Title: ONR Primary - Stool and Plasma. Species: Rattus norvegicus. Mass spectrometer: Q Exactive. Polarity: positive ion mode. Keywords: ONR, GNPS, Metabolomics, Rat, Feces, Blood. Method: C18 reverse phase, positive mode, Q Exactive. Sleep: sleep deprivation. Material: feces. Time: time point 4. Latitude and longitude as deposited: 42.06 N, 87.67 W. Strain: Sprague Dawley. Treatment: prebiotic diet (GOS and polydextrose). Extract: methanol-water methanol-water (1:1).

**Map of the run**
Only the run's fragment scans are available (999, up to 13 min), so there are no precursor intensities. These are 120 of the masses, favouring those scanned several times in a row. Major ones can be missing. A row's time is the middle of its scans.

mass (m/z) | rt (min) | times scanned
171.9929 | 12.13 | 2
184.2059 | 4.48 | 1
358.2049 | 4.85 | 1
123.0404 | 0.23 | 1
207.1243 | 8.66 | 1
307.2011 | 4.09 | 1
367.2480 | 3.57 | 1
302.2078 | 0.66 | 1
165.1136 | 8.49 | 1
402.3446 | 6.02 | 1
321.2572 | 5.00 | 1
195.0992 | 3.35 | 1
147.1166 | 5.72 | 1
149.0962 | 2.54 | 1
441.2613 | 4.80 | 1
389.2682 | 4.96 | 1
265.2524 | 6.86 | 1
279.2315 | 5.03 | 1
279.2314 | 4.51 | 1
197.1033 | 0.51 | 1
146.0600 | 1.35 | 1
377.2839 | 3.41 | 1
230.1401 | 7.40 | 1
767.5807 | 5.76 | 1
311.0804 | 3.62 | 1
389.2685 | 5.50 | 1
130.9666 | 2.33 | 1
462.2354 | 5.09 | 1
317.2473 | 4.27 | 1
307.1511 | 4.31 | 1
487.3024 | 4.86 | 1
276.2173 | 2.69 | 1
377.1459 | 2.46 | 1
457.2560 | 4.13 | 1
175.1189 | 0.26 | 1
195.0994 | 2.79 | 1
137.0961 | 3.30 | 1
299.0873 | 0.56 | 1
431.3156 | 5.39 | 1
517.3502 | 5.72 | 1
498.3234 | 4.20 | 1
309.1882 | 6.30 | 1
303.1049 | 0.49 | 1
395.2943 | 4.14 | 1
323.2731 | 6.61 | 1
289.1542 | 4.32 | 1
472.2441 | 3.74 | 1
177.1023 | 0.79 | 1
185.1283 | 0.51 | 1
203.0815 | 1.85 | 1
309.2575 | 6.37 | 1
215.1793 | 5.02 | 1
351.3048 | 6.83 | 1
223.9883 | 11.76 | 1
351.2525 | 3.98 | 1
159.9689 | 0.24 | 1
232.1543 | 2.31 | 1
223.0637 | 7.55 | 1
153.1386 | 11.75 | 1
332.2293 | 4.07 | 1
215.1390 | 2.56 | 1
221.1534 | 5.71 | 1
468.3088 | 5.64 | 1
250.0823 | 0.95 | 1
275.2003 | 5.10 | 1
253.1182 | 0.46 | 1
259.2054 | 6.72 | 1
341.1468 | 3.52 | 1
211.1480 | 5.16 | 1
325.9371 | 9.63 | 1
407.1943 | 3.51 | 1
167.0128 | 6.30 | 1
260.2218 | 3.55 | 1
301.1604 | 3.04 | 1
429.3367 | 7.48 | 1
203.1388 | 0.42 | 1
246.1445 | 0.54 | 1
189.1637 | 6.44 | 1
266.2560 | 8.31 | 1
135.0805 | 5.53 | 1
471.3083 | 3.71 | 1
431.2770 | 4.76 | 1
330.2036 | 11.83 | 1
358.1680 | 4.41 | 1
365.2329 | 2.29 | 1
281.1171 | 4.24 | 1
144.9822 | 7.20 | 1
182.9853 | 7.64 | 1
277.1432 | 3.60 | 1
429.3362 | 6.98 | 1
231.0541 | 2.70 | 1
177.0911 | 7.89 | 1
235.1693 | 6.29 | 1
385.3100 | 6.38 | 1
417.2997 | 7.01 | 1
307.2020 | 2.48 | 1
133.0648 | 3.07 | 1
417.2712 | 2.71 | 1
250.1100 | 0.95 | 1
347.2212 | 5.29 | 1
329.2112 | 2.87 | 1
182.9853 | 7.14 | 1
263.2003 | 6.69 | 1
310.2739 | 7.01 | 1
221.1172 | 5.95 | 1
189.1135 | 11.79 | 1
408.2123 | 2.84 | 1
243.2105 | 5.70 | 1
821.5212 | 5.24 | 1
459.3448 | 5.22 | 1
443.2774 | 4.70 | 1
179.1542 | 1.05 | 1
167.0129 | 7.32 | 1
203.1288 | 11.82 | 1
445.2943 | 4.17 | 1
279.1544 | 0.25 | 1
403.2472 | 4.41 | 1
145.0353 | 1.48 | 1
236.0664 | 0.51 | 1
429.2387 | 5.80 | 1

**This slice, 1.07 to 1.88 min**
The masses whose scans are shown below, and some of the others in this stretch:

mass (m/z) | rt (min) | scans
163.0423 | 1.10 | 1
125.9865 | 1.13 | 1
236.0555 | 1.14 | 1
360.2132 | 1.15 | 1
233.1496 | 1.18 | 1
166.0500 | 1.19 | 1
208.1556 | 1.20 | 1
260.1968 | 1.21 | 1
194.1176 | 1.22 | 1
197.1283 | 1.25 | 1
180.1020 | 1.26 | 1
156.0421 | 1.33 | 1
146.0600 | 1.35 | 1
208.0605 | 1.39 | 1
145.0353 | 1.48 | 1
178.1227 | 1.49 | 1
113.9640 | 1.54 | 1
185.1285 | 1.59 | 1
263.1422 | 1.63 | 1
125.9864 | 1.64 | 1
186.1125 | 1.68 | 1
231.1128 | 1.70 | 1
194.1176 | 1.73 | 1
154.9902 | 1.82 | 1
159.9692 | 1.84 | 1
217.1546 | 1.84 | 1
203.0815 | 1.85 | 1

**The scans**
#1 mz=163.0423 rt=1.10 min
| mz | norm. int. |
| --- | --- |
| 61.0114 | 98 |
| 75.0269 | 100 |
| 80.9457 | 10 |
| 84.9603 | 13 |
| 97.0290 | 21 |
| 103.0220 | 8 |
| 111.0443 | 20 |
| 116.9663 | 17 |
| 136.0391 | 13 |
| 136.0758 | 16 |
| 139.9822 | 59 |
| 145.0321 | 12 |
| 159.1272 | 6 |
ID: [M+H]+ of C6H10O3S; best candidate, uncertain: 5-methylsulfanyl-3-oxopentanoic acid, CSCCC(=O)CC(=O)O.
Assigned peaks:
- m/z 61.0114 C2H5S+
- m/z 75.0269 C3H7S+
- m/z 97.0290 C5H5O2+
- m/z 103.0220 C4H7OS+
- m/z 111.0443 C6H7O2+
- m/z 145.0321 C6H9O2S+
Ranked candidates for C6H10O3S [M+H]+:
- 5-methylsulfanyl-3-oxopentanoic acid, CSCCC(=O)CC(=O)O (0.53)
- none of these (0.47)

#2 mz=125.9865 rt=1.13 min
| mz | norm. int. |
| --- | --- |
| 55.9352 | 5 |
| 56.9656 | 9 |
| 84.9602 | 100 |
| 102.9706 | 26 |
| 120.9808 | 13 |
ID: Probably not a sample metabolite as such: calcium adduct ion, CaC3H4NO2+.

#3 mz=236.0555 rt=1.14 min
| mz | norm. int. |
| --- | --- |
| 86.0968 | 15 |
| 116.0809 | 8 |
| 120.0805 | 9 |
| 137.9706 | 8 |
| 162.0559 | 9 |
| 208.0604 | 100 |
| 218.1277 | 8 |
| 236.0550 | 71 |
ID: Tentative composition C11H10NO5+.
Assigned peaks:
- m/z 120.0805 C8H10N+
- m/z 162.0559 C9H8NO2+
- m/z 208.0604 C10H10NO4+
- m/z 236.0550 precursor

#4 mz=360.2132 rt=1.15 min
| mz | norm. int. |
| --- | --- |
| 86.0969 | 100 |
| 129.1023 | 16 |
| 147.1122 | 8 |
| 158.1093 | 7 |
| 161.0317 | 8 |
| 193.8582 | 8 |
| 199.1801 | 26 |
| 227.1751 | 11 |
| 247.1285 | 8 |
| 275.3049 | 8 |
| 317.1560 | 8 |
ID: Ion C16H30N3O6+, likely [M+H]+ of C16H29N3O6; structure open.
Assigned peaks:
- m/z 86.0969 C5H12N+
- m/z 129.1023 C6H13N2O+
- m/z 147.1122 C6H15N2O2+
- m/z 199.1801 C11H23N2O+
- m/z 227.1751 C12H23N2O2+
- m/z 247.1285 C10H19N2O5+
Ranked candidates for C16H29N3O6 [M+H]+:
- Ile-Ile-Asp, CCC(C)C(N)C(=O)NC(C(=O)NC(CC(=O)O)C(=O)O)C(C)CC (0.11)
- Ile-Leu-Asp, CCC(C)C(N)C(=O)NC(CC(C)C)C(=O)NC(CC(=O)O)C(=O)O (0.09)
- Leu-Ile-Asp, CCC(C)C(NC(=O)C(N)CC(C)C)C(=O)NC(CC(=O)O)C(=O)O (0.08)
- Leu-Leu-Asp, CC(C)CC(N)C(=O)NC(CC(C)C)C(=O)NC(CC(=O)O)C(=O)O (0.06)
- none of these (0.66)

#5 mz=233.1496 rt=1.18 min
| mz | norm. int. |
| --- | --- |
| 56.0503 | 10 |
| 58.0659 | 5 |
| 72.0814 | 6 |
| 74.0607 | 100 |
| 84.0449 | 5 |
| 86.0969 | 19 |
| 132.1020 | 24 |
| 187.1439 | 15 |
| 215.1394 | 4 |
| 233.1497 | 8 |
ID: Ion C10H21N2O4+, likely [M+H]+ of C10H20N2O4; structure open. Class: Carboxylic acids and derivatives.
Assigned peaks:
- m/z 56.0503 C3H6N+
- m/z 58.0659 C3H8N+
- m/z 72.0814 C4H10N+
- m/z 74.0607 C3H8NO+
- m/z 84.0449 C4H6NO+
- m/z 86.0969 C5H12N+
- m/z 132.1020 C6H14NO2+
- m/z 187.1439 C9H19N2O2+
- m/z 215.1394 C10H19N2O3+
- m/z 233.1497 precursor

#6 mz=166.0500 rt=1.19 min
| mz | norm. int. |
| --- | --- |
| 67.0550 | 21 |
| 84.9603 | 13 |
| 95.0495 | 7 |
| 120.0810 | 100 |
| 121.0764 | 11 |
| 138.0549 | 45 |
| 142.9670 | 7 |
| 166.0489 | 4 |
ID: Ion formula C8H8NO3+; adduct and structure open. A better scan would help confirm this. Some main peaks are unassigned, so the spectrum may be mixed.

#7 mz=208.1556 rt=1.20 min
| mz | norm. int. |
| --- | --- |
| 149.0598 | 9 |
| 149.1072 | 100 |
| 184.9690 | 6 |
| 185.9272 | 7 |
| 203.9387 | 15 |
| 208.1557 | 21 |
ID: Tentative composition C10H18N5+. The call may need more than this one scan.
Assigned peaks:
- m/z 149.1072 C9H13N2+
- m/z 208.1557 precursor
Ranked candidates for C10H17N5 [M+H]+:
- 2-[4-(pyridin-2-ylamino)butyl]guanidine, NC(N)=NCCCCNc1ccccn1 (0.12)
- none of these (0.88)

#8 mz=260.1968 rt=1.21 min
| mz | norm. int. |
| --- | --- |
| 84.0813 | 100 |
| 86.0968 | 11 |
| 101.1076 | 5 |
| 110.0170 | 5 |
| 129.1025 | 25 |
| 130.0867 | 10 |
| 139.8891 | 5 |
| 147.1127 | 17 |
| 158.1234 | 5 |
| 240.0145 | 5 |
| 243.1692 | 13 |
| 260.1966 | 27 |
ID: Neutral formula C12H25N3O3 ([M+H]+); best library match H-Lys-Leu-OH, SMILES CC(C)CC(NC(=O)C(N)CCCCN)C(=O)O. Ambiguous: Lysyl-Isoleucine (CCC(C)C(NC(=O)C(N)CCCCN)C(=O)O) fits too. Compound class: Organic acids and derivatives / Carboxylic acids and derivatives.
Assigned peaks:
- m/z 84.0813 C5H10N+
- m/z 86.0968 C5H12N+
- m/z 101.1076 C5H13N2+
- m/z 129.1025 C6H13N2O+
- m/z 130.0867 C6H12NO2+
- m/z 147.1127 C6H15N2O2+
- m/z 260.1966 precursor

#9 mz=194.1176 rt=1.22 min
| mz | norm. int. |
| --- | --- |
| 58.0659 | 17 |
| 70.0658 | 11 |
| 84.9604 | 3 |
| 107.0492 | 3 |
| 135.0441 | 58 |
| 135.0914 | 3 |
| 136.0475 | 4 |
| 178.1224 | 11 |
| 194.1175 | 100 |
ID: [M]+ of C11H16NO2; best candidate, uncertain: (4-carboxyphenyl)methyl-trimethylazanium, C[N+](C)(C)Cc1ccc(C(=O)O)cc1.
Assigned peaks:
- m/z 58.0659 C3H8N+
- m/z 70.0658 C4H8N+
- m/z 107.0492 C7H7O+
- m/z 135.0441 C8H7O2+
- m/z 194.1175 precursor
Ranked candidates for C11H16NO2 [M]+:
- (4-carboxyphenyl)methyl-trimethylazanium, C[N+](C)(C)Cc1ccc(C(=O)O)cc1 (0.55)
- (3-carboxyphenyl)methyl-trimethylazanium, C[N+](C)(C)Cc1cccc(C(=O)O)c1 (0.06)
- none of these (0.39)

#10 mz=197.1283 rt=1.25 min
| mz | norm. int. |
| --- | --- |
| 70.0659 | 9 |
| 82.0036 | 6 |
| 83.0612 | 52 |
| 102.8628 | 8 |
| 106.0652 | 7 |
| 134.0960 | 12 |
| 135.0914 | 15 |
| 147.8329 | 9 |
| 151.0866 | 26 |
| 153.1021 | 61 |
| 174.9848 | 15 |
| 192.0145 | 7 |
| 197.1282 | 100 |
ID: Ion C10H17N2O2+, likely [M+H]+ of C10H16N2O2; structure open.
Assigned peaks:
- m/z 70.0659 C4H8N+
- m/z 83.0612 C4H7N2+
- m/z 106.0652 C7H8N+
- m/z 134.0960 C9H12N+
- m/z 135.0914 C8H11N2+
- m/z 151.0866 C8H11N2O+
- m/z 153.1021 C8H13N2O+
- m/z 197.1282 precursor
Ranked candidates:
- Risocaine, CCCOC(=O)c1ccc(N)cc1 as [M+NH4]+ (0.12)
- 2-methyl-1,3-bis(oxiran-2-ylmethyl)-2H-imidazole, CC1N(CC2CO2)C=CN1CC1CO1 as [M+H]+ (0.03)
- none of these (0.85)

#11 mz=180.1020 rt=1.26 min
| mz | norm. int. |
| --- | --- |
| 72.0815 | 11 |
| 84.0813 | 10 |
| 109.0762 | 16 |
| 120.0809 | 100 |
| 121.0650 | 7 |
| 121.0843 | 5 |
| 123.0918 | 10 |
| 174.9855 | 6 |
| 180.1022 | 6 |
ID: [M+H]+ of C10H13NO2; best candidate, uncertain: Methyl l-phenylalaninate, COC(=O)C(N)Cc1ccccc1.
Assigned peaks:
- m/z 72.0815 C4H10N+
- m/z 84.0813 C5H10N+
- m/z 120.0809 C8H10N+
- m/z 121.0650 C8H9O+
- m/z 180.1022 precursor
Ranked candidates for C10H13NO2 [M+H]+:
- Methyl l-phenylalaninate, COC(=O)C(N)Cc1ccccc1 (0.56)
- none of these (0.44)

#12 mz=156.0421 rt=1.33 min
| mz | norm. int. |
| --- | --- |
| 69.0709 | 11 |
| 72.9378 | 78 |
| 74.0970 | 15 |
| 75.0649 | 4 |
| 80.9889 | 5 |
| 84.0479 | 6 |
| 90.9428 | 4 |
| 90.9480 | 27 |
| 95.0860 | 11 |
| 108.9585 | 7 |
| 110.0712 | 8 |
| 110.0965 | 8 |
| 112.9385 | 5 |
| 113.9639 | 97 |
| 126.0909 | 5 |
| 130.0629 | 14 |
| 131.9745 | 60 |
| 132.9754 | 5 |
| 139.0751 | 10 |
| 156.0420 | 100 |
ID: Tentative composition C8H7NNaO+. This ion alone may not settle the call. Some main peaks are unassigned, so the spectrum may be mixed.

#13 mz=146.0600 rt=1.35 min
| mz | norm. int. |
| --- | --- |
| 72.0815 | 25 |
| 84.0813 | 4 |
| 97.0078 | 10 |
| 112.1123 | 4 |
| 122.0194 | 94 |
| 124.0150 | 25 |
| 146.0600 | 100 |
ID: Ion formula C9H8NO+; adduct and structure open. Some main peaks are unassigned, so the spectrum may be mixed.

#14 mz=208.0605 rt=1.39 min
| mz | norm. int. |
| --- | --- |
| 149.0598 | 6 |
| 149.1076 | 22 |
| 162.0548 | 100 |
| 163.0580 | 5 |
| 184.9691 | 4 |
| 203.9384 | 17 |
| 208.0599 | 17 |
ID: Ion C10H10NO4+, likely [M+H]+ of C10H9NO4; structure open.
Assigned peaks:
- m/z 149.0598 C9H9O2+
- m/z 162.0548 C9H8NO2+
- m/z 208.0599 precursor

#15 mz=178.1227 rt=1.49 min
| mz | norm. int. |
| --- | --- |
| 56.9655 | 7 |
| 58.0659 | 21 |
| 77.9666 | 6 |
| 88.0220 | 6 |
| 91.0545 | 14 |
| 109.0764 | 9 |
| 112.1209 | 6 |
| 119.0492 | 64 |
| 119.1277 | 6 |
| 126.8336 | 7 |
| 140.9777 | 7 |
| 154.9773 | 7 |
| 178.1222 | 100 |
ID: Ion formula C11H16NO+; adduct and structure open. A better scan would help confirm this.
Assigned peaks:
- m/z 58.0659 C3H8N+
- m/z 91.0545 C7H7+
- m/z 119.0492 C8H7O+
- m/z 178.1222 precursor
Ranked candidates for C11H16NO [M]+:
- trimethyl(phenacyl)azanium, C[N+](C)(C)CC(=O)c1ccccc1 (0.22)
- none of these (0.78)

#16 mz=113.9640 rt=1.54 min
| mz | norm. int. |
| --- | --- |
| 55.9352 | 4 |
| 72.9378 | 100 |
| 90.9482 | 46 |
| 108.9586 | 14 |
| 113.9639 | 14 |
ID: Probably not a sample metabolite as such: iron adduct ion, FeC2H4NO+.

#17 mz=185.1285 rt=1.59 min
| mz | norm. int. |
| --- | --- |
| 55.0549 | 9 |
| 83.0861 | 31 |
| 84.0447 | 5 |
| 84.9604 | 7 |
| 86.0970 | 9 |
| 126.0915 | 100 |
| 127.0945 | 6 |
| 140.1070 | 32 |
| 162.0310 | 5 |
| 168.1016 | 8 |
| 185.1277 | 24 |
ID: Ion formula C9H17N2O2+; adduct and structure open.
Assigned peaks:
- m/z 55.0549 C4H7+
- m/z 83.0861 C6H11+
- m/z 84.0447 C4H6NO+
- m/z 86.0970 C5H12N+
- m/z 126.0915 C7H12NO+
- m/z 140.1070 C8H14NO+
- m/z 168.1016 C9H14NO2+
- m/z 185.1277 precursor

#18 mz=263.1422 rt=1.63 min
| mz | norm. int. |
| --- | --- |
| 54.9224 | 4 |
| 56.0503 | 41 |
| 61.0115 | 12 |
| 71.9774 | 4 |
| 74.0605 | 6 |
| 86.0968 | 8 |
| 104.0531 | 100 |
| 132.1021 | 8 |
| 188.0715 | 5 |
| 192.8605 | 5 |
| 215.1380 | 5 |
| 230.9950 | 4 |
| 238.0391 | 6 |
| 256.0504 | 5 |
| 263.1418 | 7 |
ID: Ion C11H23N2O3S+, likely [M+H]+ of C11H22N2O3S; structure open. Class: Carboxylic acids and derivatives.
Assigned peaks:
- m/z 56.0503 C3H6N+
- m/z 61.0115 C2H5S+
- m/z 74.0605 C3H8NO+
- m/z 86.0968 C5H12N+
- m/z 104.0531 C4H10NS+
- m/z 132.1021 C6H14NO2+
- m/z 263.1418 precursor

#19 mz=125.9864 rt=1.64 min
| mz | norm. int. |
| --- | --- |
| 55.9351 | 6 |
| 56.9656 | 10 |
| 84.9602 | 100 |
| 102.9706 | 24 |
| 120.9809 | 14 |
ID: Probably not a sample metabolite as such: calcium adduct ion, CaC3H4NO2+.

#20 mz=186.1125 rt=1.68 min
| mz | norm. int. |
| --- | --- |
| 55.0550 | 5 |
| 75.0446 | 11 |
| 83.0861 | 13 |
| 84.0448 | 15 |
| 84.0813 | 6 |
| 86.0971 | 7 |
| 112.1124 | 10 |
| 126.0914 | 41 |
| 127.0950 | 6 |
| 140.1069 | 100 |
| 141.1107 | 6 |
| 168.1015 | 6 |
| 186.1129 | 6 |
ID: Ion C9H16NO3+, likely [M+H]+ of C9H15NO3; structure open. Class: Carboxylic acids and derivatives.
Assigned peaks:
- m/z 55.0550 C4H7+
- m/z 75.0446 C3H7O2+
- m/z 83.0861 C6H11+
- m/z 84.0448 C4H6NO+
- m/z 84.0813 C5H10N+
- m/z 86.0971 C5H12N+
- m/z 112.1124 C7H14N+
- m/z 126.0914 C7H12NO+
- m/z 140.1069 C8H14NO+
- m/z 168.1015 C9H14NO2+
- m/z 186.1129 precursor

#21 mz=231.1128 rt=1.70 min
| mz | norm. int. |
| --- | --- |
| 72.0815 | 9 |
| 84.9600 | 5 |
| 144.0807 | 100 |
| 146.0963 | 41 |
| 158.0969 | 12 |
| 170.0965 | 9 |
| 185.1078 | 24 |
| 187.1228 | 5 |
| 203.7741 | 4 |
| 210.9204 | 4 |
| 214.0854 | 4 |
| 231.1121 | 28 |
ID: Ion C13H15N2O2+, likely [M+H]+ of C13H14N2O2; structure open.
Assigned peaks:
- m/z 72.0815 C4H10N+
- m/z 144.0807 C10H10N+
- m/z 146.0963 C10H12N+
- m/z 158.0969 C11H12N+
- m/z 170.0965 C12H12N+
- m/z 185.1078 C12H13N2+
- m/z 187.1228 C12H15N2+
- m/z 231.1121 precursor

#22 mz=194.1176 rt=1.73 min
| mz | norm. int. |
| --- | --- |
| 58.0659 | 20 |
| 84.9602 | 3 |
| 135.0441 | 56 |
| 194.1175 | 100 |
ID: [M]+ of C11H16NO2; best candidate, uncertain: (4-carboxyphenyl)methyl-trimethylazanium, C[N+](C)(C)Cc1ccc(C(=O)O)cc1.
Assigned peaks:
- m/z 58.0659 C3H8N+
- m/z 135.0441 C8H7O2+
- m/z 194.1175 precursor
Ranked candidates for C11H16NO2 [M]+:
- (4-carboxyphenyl)methyl-trimethylazanium, C[N+](C)(C)Cc1ccc(C(=O)O)cc1 (0.57)
- (3-carboxyphenyl)methyl-trimethylazanium, C[N+](C)(C)Cc1cccc(C(=O)O)c1 (0.06)
- none of these (0.37)

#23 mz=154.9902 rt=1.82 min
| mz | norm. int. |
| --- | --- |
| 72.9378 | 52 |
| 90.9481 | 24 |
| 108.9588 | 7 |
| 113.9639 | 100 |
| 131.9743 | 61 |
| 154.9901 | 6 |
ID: Reads as inorganic or metal-containing ion.

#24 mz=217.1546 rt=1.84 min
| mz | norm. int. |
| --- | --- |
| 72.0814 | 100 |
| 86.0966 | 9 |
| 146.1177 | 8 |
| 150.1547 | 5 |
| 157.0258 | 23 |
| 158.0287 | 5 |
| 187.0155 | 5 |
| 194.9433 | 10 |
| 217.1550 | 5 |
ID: Ion C10H21N2O3+, likely [M+H]+ of C10H20N2O3; structure open. Class: Carboxylic acids and derivatives.
Assigned peaks:
- m/z 72.0814 C4H10N+
- m/z 86.0966 C5H12N+
- m/z 146.1177 C7H16NO2+
- m/z 217.1550 precursor

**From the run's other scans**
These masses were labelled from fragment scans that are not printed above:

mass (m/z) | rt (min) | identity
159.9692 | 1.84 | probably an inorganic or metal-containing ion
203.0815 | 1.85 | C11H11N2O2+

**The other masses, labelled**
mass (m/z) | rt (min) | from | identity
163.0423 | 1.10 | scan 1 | tentatively 5-methylsulfanyl-3-oxopentanoic acid, C6H10O3S [M+H]+
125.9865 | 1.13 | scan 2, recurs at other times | probably a calcium adduct ion (perhaps background, or a peak's tail)
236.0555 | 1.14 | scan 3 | tentatively C11H10NO5+
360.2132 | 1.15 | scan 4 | probably C16H29N3O6 [M+H]+
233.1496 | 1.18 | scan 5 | probably C10H20N2O4 [M+H]+
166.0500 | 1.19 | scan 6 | probably C8H8NO3+ (the spectrum may be mixed)
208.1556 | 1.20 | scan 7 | tentatively C10H18N5+
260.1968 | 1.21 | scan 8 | putatively H-Lys-Leu-OH or an isomer, C12H25N3O3 [M+H]+
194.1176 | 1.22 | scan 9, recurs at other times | tentatively (4-carboxyphenyl)methyl-trimethylazanium, C11H16NO2 [M]+, usually a lab contaminant (perhaps background, or a peak's tail)
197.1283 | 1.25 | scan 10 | probably C10H16N2O2 [M+H]+
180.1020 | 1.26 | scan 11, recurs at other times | tentatively Methyl l-phenylalaninate, C10H13NO2 [M+H]+ (perhaps background, or a peak's tail)
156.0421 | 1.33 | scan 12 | tentatively C8H7NNaO+ (the spectrum may be mixed)
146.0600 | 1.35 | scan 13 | probably C9H8NO+ (the spectrum may be mixed)
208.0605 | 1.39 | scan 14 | probably C10H9NO4 [M+H]+
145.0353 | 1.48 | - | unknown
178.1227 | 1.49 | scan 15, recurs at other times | probably C11H16NO+ (perhaps background, or a peak's tail)
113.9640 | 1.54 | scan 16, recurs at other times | probably an iron adduct ion (perhaps background, or a peak's tail)
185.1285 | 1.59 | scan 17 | C9H17N2O2+
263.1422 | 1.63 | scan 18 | probably C11H22N2O3S [M+H]+
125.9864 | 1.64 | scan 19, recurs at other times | probably a calcium adduct ion (perhaps background, or a peak's tail)
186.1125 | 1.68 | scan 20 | probably C9H15NO3 [M+H]+
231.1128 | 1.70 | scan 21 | probably C13H14N2O2 [M+H]+
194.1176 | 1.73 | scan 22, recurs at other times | tentatively (4-carboxyphenyl)methyl-trimethylazanium, C11H16NO2 [M]+, usually a lab contaminant (perhaps background, or a peak's tail)
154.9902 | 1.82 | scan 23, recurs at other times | probably an inorganic or metal-containing ion (perhaps background, or a peak's tail)
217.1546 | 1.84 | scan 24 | probably C10H20N2O3 [M+H]+